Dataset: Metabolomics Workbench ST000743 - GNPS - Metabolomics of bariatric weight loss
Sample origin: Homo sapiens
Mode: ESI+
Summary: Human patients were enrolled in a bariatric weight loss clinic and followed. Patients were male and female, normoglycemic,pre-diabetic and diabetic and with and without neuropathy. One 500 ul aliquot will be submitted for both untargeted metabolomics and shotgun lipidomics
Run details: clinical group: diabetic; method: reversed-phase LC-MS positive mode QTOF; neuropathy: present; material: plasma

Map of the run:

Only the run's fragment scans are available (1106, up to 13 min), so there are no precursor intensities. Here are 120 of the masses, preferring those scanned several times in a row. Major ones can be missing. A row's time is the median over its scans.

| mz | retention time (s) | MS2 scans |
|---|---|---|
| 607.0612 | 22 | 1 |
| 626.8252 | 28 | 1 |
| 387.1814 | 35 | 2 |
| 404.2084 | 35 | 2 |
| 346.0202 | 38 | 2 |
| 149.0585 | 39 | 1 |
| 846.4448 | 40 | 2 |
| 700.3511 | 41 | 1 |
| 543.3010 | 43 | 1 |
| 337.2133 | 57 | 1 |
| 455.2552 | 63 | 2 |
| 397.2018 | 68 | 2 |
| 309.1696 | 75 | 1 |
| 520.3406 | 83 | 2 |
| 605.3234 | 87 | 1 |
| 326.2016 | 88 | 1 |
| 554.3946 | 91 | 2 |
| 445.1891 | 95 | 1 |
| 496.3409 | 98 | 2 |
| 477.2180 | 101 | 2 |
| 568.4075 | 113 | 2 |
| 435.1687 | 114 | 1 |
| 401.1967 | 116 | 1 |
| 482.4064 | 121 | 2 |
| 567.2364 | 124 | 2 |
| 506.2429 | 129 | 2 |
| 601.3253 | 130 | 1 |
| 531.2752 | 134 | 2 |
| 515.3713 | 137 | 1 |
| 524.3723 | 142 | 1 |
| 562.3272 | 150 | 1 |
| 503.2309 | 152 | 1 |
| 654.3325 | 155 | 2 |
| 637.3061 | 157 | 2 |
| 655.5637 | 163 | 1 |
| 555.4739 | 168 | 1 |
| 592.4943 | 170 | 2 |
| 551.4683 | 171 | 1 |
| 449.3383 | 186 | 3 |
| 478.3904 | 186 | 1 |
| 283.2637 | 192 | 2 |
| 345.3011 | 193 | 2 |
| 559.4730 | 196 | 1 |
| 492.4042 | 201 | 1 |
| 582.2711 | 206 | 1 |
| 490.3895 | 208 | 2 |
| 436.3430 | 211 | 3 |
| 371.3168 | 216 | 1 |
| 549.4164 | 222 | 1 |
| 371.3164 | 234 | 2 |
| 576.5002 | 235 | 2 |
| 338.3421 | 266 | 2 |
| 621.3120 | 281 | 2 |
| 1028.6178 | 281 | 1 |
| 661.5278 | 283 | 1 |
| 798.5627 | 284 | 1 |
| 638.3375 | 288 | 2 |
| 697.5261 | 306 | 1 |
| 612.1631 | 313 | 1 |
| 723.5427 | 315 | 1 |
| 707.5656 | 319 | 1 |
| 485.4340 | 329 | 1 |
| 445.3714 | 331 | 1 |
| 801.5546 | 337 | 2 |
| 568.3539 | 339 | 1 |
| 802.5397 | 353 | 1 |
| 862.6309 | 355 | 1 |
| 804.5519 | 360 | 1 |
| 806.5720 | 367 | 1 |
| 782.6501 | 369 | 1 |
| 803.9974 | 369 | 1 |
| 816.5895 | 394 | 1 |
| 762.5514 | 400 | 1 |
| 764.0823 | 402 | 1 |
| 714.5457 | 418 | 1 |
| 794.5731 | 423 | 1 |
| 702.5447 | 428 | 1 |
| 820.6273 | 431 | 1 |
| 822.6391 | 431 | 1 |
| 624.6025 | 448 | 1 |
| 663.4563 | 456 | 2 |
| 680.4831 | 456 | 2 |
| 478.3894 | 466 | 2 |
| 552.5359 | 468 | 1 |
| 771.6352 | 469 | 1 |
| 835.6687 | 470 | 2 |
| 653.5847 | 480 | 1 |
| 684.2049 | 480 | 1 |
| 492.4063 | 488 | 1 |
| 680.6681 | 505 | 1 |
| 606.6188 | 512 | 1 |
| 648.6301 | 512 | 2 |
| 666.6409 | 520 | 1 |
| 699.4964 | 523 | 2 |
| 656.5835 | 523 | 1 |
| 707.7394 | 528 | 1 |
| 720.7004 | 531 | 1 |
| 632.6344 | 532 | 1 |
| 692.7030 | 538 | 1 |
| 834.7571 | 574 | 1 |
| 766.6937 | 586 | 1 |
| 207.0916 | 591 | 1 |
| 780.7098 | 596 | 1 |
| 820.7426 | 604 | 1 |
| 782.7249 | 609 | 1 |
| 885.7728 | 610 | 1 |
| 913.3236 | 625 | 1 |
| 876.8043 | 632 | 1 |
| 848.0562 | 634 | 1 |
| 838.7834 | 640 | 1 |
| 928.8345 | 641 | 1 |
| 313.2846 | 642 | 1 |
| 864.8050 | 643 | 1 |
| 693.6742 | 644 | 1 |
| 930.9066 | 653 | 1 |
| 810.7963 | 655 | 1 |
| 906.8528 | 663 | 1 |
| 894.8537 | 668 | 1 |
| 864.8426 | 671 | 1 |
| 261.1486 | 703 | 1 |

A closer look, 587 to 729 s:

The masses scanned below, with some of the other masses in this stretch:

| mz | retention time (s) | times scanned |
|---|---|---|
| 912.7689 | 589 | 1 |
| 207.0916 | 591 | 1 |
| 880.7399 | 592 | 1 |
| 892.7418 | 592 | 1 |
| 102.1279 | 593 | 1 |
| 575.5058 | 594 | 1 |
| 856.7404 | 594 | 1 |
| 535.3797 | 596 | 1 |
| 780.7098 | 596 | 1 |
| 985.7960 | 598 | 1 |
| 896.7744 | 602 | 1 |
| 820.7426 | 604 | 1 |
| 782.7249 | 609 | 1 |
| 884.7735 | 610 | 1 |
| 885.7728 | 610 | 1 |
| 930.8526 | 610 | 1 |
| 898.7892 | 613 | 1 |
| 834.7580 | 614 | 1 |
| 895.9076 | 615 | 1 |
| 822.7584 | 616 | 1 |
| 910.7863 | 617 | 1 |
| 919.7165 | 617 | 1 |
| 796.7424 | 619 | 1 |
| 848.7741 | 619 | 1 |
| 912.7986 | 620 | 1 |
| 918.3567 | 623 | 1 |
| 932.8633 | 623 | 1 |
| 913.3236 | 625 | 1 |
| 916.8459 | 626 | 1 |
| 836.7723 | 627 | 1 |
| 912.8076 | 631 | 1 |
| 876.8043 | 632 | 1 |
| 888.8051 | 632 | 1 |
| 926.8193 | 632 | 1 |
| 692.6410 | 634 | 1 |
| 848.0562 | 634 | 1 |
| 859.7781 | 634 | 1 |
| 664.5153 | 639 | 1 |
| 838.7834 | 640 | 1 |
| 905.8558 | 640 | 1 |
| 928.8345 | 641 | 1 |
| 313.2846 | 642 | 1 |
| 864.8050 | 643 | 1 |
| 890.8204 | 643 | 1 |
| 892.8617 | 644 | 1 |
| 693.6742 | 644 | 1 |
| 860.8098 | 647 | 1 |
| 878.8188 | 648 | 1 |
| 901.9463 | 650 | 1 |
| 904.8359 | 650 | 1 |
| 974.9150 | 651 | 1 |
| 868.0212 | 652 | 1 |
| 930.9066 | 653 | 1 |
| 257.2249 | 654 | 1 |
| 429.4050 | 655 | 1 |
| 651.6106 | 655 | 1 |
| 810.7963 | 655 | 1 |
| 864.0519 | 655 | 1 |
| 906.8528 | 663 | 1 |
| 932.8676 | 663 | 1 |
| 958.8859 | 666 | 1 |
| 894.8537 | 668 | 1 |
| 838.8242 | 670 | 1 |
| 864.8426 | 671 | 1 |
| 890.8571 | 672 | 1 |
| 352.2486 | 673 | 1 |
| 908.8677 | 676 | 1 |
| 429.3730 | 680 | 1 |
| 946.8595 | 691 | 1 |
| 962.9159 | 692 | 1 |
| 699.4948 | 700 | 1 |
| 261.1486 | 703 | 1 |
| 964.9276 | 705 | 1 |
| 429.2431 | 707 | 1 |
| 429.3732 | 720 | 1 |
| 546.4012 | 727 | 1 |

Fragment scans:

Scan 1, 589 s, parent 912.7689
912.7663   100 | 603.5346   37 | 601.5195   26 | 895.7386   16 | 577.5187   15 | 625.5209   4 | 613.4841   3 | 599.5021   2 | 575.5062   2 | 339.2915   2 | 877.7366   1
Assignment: Ion formula probably C57H102NO7+.
Peak assignments:
- 577.5187 = C37H69O4+
- 599.5021 = C39H67O4+
- 601.5195 = C39H69O4+
- 603.5346 = C39H71O4+
- 613.4841 = C39H65O5+
- 625.5209 = C41H69O4+
- 895.7386 = C57H99O7+ loss of NH3
- 912.7663 = C57H102NO7+ precursor

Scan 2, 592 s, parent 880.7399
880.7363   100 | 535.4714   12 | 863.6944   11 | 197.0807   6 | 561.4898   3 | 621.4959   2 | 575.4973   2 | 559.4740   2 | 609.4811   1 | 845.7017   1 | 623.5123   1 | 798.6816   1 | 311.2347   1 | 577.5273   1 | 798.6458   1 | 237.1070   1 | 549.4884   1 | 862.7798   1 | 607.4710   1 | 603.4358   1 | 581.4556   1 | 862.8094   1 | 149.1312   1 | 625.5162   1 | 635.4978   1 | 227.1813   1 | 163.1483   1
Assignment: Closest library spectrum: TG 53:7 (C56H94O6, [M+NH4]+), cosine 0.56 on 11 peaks; too weak to name it. Precursor loses H2O + NH3 to 845.7017.

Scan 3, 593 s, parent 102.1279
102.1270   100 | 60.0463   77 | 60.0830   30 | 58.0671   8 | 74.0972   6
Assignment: Ion formula probably C6H16N+.

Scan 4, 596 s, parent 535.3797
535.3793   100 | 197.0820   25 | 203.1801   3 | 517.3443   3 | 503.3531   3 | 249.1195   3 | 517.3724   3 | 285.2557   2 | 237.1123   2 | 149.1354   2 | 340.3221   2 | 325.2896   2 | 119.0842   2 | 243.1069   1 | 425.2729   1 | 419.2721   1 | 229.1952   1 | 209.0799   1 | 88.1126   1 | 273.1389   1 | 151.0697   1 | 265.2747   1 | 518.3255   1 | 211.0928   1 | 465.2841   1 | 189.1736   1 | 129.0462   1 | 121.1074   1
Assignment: Ranked ion formulas (unconfirmed): C27H55N2O6S+, score 0.41. Precursor loses CH4O to 503.3531. Small ions: 88.1126 C5H14N+.

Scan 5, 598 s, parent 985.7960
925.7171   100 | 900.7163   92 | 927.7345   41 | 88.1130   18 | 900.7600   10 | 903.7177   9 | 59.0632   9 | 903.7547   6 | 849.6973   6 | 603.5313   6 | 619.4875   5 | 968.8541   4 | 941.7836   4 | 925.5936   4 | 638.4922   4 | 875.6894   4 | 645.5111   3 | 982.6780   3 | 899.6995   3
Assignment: Ion formula probably C63H105N2O6+. Another ion of the same compound would help confirm this. (p = 0.53).
Peak assignments:
- 849.6973 = C55H93O6+
- 900.7163 = C62H94NO3+
- 925.7171 = C60H95NO6+•
- 927.7345 = C60H97NO6+•

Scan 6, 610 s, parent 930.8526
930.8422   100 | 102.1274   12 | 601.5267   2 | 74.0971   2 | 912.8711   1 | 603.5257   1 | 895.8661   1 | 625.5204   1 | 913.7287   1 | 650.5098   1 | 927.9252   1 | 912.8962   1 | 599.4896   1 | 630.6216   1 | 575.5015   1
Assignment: Small ions: 102.1274 C6H16N+, 74.0971 C4H12N+.

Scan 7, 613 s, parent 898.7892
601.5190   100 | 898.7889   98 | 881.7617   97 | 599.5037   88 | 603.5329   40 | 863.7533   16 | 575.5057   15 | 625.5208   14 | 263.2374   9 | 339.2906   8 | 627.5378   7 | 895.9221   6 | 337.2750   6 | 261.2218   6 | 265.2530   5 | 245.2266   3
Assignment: triacylglycerol; TG 54:5; C57H100O6; [M+NH4]+.
Peak assignments:
- 261.2218 = C18H29O+
- 263.2374 = C18H31O+
- 265.2530 = C18H33O+
- 337.2750 = C21H37O3+
- 339.2906 = C21H39O3+
- 575.5057 = C37H67O4+
- 599.5037 = C39H67O4+
- 601.5190 = C39H69O4+
- 603.5329 = C39H71O4+
- 625.5208 = C41H69O4+
- 627.5378 = C41H71O4+
- 881.7617 = C57H101O6+ loss of NH3
- 898.7889 = C57H104NO6+ precursor

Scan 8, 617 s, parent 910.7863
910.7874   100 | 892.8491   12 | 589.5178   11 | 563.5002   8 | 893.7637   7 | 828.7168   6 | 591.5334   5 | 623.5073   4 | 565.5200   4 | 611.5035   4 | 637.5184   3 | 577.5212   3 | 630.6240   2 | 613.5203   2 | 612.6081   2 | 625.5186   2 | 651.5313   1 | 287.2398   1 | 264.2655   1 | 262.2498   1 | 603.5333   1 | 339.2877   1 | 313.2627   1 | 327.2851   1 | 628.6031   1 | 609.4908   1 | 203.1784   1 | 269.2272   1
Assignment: The ion is C58H104NO6+. (p = 0.98). Class: Glycerolipids.
Peak assignments:
- 203.1784 = C15H23+
- 269.2272 = C20H29+
- 339.2877 = C21H39O3+
- 563.5002 = C36H67O4+
- 565.5200 = C36H69O4+
- 589.5178 = C38H69O4+
- 591.5334 = C38H71O4+
- 603.5333 = C39H71O4+
- 611.5035 = C40H67O4+
- 612.6081 = C42H78NO+
- 613.5203 = C40H69O4+
- 623.5073 = C37H69NO6+•
- 625.5186 = C41H69O4+
- 628.6031 = C42H78NO2+
- 637.5184 = C42H69O4+
- 651.5313 = C43H71O4+
- 828.7168 = C56H94NO3+
- 893.7637 = C58H101O6+ loss of NH3
- 910.7874 = C58H104NO6+ precursor

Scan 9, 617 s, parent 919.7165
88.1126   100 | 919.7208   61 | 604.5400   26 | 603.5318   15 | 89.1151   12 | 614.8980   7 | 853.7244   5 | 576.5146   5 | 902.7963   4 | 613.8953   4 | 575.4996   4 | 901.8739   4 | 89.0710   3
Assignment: Appears at about the same time as scan 7, and together they fit one molecule, C57H100O6, as [M+NH4]+ there and [M+K]+ here. So this ion is probably C57H100KO6+.

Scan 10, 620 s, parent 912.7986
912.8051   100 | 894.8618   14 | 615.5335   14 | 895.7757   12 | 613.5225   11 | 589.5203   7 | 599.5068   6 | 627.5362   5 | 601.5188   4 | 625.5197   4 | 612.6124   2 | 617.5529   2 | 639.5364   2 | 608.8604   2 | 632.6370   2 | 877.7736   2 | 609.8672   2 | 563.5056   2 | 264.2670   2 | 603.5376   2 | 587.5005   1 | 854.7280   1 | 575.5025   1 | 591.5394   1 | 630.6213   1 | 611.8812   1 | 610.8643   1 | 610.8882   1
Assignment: The ion is C58H106NO6+. (p = 0.94). Class: Glycerolipids. This scan alone may not settle the call.
Peak assignments:
- 264.2670 = C18H34N+
- 575.5025 = C37H67O4+
- 587.5005 = C38H67O4+
- 589.5203 = C38H69O4+
- 601.5188 = C39H69O4+
- 603.5376 = C39H71O4+
- 615.5335 = C40H71O4+
- 617.5529 = C40H73O4+
- 625.5197 = C41H69O4+
- 627.5362 = C41H71O4+
- 630.6213 = C42H80NO2+
- 632.6370 = C42H82NO2+
- 639.5364 = C42H71O4+
- 895.7757 = C58H103O6+ loss of NH3
- 912.8051 = C58H106NO6+ precursor

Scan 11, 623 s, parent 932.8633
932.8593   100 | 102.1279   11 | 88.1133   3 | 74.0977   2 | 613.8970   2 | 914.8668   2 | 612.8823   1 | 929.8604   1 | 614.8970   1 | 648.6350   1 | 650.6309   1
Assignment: Ion formula probably C59H114NO6+. This scan alone may not settle the call. (p = 0.74)

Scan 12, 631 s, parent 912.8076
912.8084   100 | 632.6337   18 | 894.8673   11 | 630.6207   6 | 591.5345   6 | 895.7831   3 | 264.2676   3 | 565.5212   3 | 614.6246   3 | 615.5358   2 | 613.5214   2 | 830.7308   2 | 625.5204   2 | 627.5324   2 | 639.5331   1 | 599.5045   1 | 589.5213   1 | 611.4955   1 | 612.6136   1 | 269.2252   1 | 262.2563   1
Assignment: Level 4: C58H106NO6+.
Peak assignments:
- 264.2676 = C18H34N+
- 589.5213 = C38H69O4+
- 591.5345 = C38H71O4+
- 599.5045 = C39H67O4+
- 613.5214 = C40H69O4+
- 614.6246 = C42H80NO+
- 615.5358 = C40H71O4+
- 625.5204 = C41H69O4+
- 627.5324 = C41H71O4+
- 630.6207 = C42H80NO2+
- 632.6337 = C42H82NO2+
- 639.5331 = C42H71O4+
- 912.8084 = C58H106NO6+ precursor

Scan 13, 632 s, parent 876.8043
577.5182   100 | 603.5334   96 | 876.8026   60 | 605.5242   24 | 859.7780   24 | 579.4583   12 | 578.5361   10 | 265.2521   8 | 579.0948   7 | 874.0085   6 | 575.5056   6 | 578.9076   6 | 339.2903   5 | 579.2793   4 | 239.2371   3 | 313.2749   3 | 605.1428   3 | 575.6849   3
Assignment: [M+NH4]+ of TG 52:2, C55H102O6 (rule-based lipid annotation).
Peak assignments:
- 265.2521 = C18H33O+
- 339.2903 = C21H39O3+
- 575.5056 = C37H67O4+
- 577.5182 = C37H69O4+
- 579.4583 = C35H63O6+
- 603.5334 = C39H71O4+
- 859.7780 = C55H103O6+ loss of NH3
- 876.8026 = C55H106NO6+ precursor

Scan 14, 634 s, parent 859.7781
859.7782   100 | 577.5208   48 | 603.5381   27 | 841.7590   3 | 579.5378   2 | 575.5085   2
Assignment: Appears at about the same time as scan 13, and together they fit one molecule, C55H102O6, as [M+NH4]+ there and [M+H]+ here. That would make the ion C55H103O6+.
Peak assignments:
- 577.5208 = C37H69O4+
- 841.7590 = C55H101O5+ loss of H2O
- 859.7782 = C55H103O6+ precursor

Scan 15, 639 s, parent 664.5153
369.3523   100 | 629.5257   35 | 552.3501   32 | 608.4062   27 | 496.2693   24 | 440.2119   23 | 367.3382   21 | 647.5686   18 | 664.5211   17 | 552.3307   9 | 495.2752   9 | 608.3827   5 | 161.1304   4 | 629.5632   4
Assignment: Ion formula probably C39H70NO7+.

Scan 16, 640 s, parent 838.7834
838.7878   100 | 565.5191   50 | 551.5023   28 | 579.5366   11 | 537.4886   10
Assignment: Lipid: TG 49:0 (C52H100O6, [M+NH4]+).
Peak assignments:
- 537.4886 = C34H65O4+
- 551.5023 = C35H67O4+
- 565.5191 = C36H69O4+
- 579.5366 = C37H71O4+
- 838.7878 = C52H104NO6+ precursor

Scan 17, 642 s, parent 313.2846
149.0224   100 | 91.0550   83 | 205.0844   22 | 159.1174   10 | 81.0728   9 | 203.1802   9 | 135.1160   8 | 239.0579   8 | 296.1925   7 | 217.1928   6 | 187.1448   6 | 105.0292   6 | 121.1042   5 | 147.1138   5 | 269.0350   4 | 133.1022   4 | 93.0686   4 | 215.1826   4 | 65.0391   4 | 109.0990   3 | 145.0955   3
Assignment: Small ions: 135.1160 C10H15+, 91.0550 C7H7+.

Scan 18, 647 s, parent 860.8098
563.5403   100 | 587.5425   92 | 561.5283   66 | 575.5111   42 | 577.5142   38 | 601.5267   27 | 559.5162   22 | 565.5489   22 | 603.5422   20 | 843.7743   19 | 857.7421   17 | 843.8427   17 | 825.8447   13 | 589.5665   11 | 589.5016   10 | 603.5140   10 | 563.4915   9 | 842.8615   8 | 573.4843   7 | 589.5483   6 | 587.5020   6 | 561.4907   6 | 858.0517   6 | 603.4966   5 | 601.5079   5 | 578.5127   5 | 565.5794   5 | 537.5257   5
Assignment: The ion is C55H106NO5+.

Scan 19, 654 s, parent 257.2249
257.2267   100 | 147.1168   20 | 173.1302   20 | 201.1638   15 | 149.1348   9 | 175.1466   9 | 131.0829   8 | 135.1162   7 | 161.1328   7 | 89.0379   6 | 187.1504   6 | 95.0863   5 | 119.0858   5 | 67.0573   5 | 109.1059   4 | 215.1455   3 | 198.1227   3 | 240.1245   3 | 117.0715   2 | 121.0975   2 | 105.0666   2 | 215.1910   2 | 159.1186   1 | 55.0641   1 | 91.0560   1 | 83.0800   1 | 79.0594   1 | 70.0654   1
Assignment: Small ions: 161.1328 C12H17+, 147.1168 C11H15+, 135.1162 C10H15+, 119.0858 C9H11+, 95.0863 C7H11+, 89.0379 C7H5+.

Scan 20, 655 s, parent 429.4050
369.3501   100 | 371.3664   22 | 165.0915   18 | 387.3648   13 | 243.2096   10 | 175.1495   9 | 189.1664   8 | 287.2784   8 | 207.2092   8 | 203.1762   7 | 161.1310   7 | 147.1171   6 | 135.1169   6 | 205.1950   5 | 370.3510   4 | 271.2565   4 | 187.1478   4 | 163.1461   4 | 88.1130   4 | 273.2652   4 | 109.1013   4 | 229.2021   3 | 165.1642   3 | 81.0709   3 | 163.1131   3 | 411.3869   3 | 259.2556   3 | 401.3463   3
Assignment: Small ions: 165.0915 C10H13O2+, 147.1171 C11H15+, 135.1169 C10H15+.

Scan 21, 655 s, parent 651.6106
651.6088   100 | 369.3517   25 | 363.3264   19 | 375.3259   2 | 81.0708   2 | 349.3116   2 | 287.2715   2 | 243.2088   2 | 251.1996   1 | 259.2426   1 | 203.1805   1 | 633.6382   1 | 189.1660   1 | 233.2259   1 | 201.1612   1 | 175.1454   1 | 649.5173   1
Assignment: A weak lead: CE 18:1, C45H78O2, [M+H]+. (p = 0.60).
Peak assignments:
- 81.0708 = C6H9+
- 243.2088 = C18H27+
- 251.1996 = C16H27O2+
- 259.2426 = C19H31+
- 287.2715 = C21H35+
- 349.3116 = C23H41O2+
- 363.3264 = C24H43O2+
- 369.3517 = C27H45+
- 375.3259 = C25H43O2+
- 651.6088 = C45H79O2+ precursor

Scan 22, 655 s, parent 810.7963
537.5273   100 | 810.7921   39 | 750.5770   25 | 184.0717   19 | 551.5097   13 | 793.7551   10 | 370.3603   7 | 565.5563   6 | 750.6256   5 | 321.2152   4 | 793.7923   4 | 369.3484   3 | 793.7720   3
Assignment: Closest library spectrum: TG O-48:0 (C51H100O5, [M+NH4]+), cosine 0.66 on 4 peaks; too weak to name it.

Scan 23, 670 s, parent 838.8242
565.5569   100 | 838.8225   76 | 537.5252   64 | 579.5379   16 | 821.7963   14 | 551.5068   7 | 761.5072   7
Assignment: Ion formula probably C53H108NO5+.
Peak assignments:
- 537.5252 = C35H69O3+
- 565.5569 = C37H73O3+
- 821.7963 = C53H105O5+ loss of NH3
- 838.8225 = C53H108NO5+ precursor

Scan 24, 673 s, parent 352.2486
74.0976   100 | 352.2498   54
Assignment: The ion is C20H34NO4+. This scan alone may not settle the call.

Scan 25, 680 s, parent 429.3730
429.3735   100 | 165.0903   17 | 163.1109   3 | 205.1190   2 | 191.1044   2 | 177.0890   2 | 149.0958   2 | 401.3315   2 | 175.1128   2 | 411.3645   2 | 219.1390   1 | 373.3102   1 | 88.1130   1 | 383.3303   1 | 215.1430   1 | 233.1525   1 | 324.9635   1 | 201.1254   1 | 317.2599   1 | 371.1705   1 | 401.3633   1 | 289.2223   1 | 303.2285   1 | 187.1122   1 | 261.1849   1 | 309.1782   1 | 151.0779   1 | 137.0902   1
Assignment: The ion is C29H49O2+. (p = 0.96). Class: Prenol lipids. This scan alone may not settle the call.
Candidates for C29H48O2 [M+H]+, with the chance of each:
- Cc1c(C)c2c(c(C)c1O)CCC(C)(C=CCC(C)CCCC(C)CCCC(C)C)O2 (0.23)
- something else (0.77)
Peak assignments:
- 149.0958 = C10H13O+
- 163.1109 = C11H15O+
- 165.0903 = C10H13O2+
- 215.1430 = C15H19O+
- 219.1390 = C14H19O2+
- 233.1525 = C15H21O2+
- 373.3102 = C25H41O2+ loss of C4H8
- 383.3303 = C27H43O+ loss of C2H6O
- 429.3735 = C29H49O2+ precursor

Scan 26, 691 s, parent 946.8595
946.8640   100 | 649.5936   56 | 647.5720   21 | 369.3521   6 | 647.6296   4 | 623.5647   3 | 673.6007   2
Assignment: Ion formula probably C63H112NO4+. (p = 0.64).
Candidates for C63H108O4 [M+NH4]+, with the chance of each:
- CCCCCC=CCC=CCCCCCCCC(=O)OC(CC=CCCCCCCCC(=O)OC1CCC2(C)C(=CCC3C2CCC2(C)C(C(C)CCCC(C)C)CCC32)C1)CCCCCC (in silico) (0.20)
- something else (0.80)
Peak assignments:
- 369.3521 = C27H45+
- 647.5720 = C45H75O2+
- 647.6296 = C43H83O3+
- 649.5936 = C45H77O2+
- 946.8640 = C63H112NO4+ precursor

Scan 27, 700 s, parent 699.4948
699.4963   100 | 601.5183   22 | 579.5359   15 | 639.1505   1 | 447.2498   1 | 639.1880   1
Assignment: Ion C37H73NaO8P+, likely [M+Na]+ of C37H73O8P; structure open. (p = 0.83). Class: Glycerophospholipids. This scan alone may not settle the call.
Peak assignments:
- 601.5183 = C37H70NaO4+ loss of H3PO4
- 699.4963 = C37H73NaO8P+ precursor

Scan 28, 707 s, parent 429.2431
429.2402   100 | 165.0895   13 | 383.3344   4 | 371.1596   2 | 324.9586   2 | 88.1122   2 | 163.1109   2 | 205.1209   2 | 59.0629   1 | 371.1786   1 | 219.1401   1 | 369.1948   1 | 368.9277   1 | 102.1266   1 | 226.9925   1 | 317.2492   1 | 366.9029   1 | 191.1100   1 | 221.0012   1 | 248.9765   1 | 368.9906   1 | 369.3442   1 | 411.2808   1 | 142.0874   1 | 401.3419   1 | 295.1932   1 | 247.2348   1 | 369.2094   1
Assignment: Small ions: 102.1266 C6H16N+, 88.1122 C5H14N+.

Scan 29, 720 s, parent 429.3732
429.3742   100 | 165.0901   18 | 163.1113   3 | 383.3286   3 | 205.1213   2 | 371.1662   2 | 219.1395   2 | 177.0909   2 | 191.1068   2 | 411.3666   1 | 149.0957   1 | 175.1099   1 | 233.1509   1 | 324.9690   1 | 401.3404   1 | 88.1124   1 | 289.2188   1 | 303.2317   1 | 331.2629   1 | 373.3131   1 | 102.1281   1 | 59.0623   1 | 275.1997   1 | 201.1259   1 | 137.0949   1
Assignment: The ion is C29H49O2+. (p = 0.94). Class: Prenol lipids. This scan alone may not settle the call.
Candidates, with the chance of each:
- Cc1c(C)c2c(c(C)c1O)C=CC(C)(CCCC(C)CCCC(C)CCCC(C)C)O2 as [M+H]+ (0.10)
- Tocopherylquinone, CC1=C(C)C(=O)C(CCC(C)(O)CCCC(C)CCCC(C)CCCC(C)C)=C(C)C1=O as [M+H-H2O]+ (0.07)
- Cc1c(C)c2c(c(C)c1O)CCC(C)(CCCC(C)CCCC(C)CCCC(C)(C)O)O2 as [M+H-H2O]+ (0.03)
- 13-hydroxy-alpha-tocopherol, Cc1c(C)c2c(c(C)c1O)CCC(C)(CCCC(C)CCCC(C)CCCC(C)CO)O2 as [M+H-H2O]+ (0.03)
- something else (0.77)
Peak assignments:
- 149.0957 = C10H13O+
- 163.1113 = C11H15O+
- 165.0901 = C10H13O2+
- 177.0909 = C11H13O2+
- 191.1068 = C12H15O2+
- 205.1213 = C13H17O2+
- 303.2317 = C20H31O2+
- 331.2629 = C22H35O2+ loss of C7H14
- 383.3286 = C27H43O+ loss of C2H6O
- 401.3404 = C27H45O2+ loss of C2H4
- 429.3742 = C29H49O2+ precursor

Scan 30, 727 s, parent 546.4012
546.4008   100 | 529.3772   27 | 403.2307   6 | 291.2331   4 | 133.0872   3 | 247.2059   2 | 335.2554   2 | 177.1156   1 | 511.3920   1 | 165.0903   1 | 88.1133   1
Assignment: Ion formula probably C29H56NO8+. This spectrum alone may not be enough to confirm it.

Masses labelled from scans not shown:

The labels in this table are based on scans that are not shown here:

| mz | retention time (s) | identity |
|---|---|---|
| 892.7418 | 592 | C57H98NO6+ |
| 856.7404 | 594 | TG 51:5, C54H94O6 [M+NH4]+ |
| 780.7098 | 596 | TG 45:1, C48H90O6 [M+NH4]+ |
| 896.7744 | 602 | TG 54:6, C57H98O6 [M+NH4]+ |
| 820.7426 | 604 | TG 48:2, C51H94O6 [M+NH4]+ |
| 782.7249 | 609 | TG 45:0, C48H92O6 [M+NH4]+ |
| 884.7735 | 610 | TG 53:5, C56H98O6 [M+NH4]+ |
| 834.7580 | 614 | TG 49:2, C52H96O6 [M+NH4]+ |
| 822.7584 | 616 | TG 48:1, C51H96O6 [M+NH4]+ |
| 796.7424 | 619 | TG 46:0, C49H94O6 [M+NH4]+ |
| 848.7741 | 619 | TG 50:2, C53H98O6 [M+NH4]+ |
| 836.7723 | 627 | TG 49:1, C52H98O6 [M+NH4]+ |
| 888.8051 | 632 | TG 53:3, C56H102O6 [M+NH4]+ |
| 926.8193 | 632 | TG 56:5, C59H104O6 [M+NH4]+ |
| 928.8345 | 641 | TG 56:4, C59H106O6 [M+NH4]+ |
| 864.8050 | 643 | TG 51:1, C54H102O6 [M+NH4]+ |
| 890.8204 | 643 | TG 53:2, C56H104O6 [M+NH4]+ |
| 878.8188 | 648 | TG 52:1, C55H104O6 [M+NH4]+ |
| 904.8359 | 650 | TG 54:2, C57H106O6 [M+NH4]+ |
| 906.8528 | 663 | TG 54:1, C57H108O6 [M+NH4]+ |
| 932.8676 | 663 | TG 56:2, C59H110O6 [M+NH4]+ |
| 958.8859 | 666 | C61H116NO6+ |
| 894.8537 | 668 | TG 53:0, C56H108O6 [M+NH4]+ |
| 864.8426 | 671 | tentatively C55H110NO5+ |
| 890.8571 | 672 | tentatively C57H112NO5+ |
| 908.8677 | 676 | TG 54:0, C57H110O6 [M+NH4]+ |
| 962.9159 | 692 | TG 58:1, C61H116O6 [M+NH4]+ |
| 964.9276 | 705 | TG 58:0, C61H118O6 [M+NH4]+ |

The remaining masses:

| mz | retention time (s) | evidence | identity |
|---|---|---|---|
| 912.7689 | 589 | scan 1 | tentatively C57H102NO7+ |
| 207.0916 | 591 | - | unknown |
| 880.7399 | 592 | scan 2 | unknown |
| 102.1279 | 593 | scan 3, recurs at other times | tentatively C6H16N+ (perhaps background, or a peak's tail) |
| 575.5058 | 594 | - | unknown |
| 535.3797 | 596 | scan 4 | unknown |
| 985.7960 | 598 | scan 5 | tentatively C63H105N2O6+ |
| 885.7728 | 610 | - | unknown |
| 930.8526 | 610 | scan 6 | unknown |
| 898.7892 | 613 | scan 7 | TG 54:5, C57H100O6 [M+NH4]+ |
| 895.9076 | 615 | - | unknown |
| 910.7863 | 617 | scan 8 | C58H104NO6+ |
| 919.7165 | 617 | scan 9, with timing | probably [M+K]+ of the molecule that gives 898.7892 (TG 54:5) |
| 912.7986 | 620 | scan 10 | probably C58H106NO6+ |
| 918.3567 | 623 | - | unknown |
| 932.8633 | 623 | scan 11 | tentatively C59H114NO6+ |
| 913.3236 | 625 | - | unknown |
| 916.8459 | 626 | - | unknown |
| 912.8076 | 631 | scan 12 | C58H106NO6+ |
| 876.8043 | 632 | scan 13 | TG 52:2, C55H102O6 [M+NH4]+ |
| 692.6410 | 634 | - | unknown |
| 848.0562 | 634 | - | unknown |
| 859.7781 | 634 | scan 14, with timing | probably [M+H]+ of the molecule that gives 876.8043 (TG 52:2) |
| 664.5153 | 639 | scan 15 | tentatively C39H70NO7+ |
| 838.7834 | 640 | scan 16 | TG 49:0, C52H100O6 [M+NH4]+ |
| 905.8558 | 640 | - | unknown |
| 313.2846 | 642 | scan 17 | unknown |
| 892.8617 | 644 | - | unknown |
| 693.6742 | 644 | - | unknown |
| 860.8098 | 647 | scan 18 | probably C55H106NO5+ |
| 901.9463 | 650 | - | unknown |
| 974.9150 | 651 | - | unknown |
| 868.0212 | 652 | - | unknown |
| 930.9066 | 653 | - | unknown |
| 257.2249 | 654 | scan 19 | unknown |
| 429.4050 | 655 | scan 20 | unknown |
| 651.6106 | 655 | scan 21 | tentatively CE 18:1, C45H78O2 [M+H]+ |
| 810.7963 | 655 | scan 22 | unknown |
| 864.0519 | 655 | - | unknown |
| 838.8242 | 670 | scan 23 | tentatively C53H108NO5+ |
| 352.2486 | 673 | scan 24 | probably C20H34NO4+ |
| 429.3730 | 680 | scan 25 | probably C29H49O2+ |
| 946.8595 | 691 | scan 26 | tentatively C63H112NO4+ |
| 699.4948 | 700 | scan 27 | probably C37H73O8P [M+Na]+ |
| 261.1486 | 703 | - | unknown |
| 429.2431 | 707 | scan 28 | unknown |
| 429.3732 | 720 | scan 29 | probably C29H49O2+ |
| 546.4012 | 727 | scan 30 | tentatively C29H56NO8+ |

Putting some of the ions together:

- At 613 s, 2 masses probably come from one molecule, TG 54:5 (C57H100O6): 898.7892 [M+NH4]+ and 919.7165 [M+K]+.
- At 632 s, 2 masses probably come from one molecule, TG 52:2 (C55H102O6): 876.8043 [M+NH4]+ and 859.7781 [M+H]+.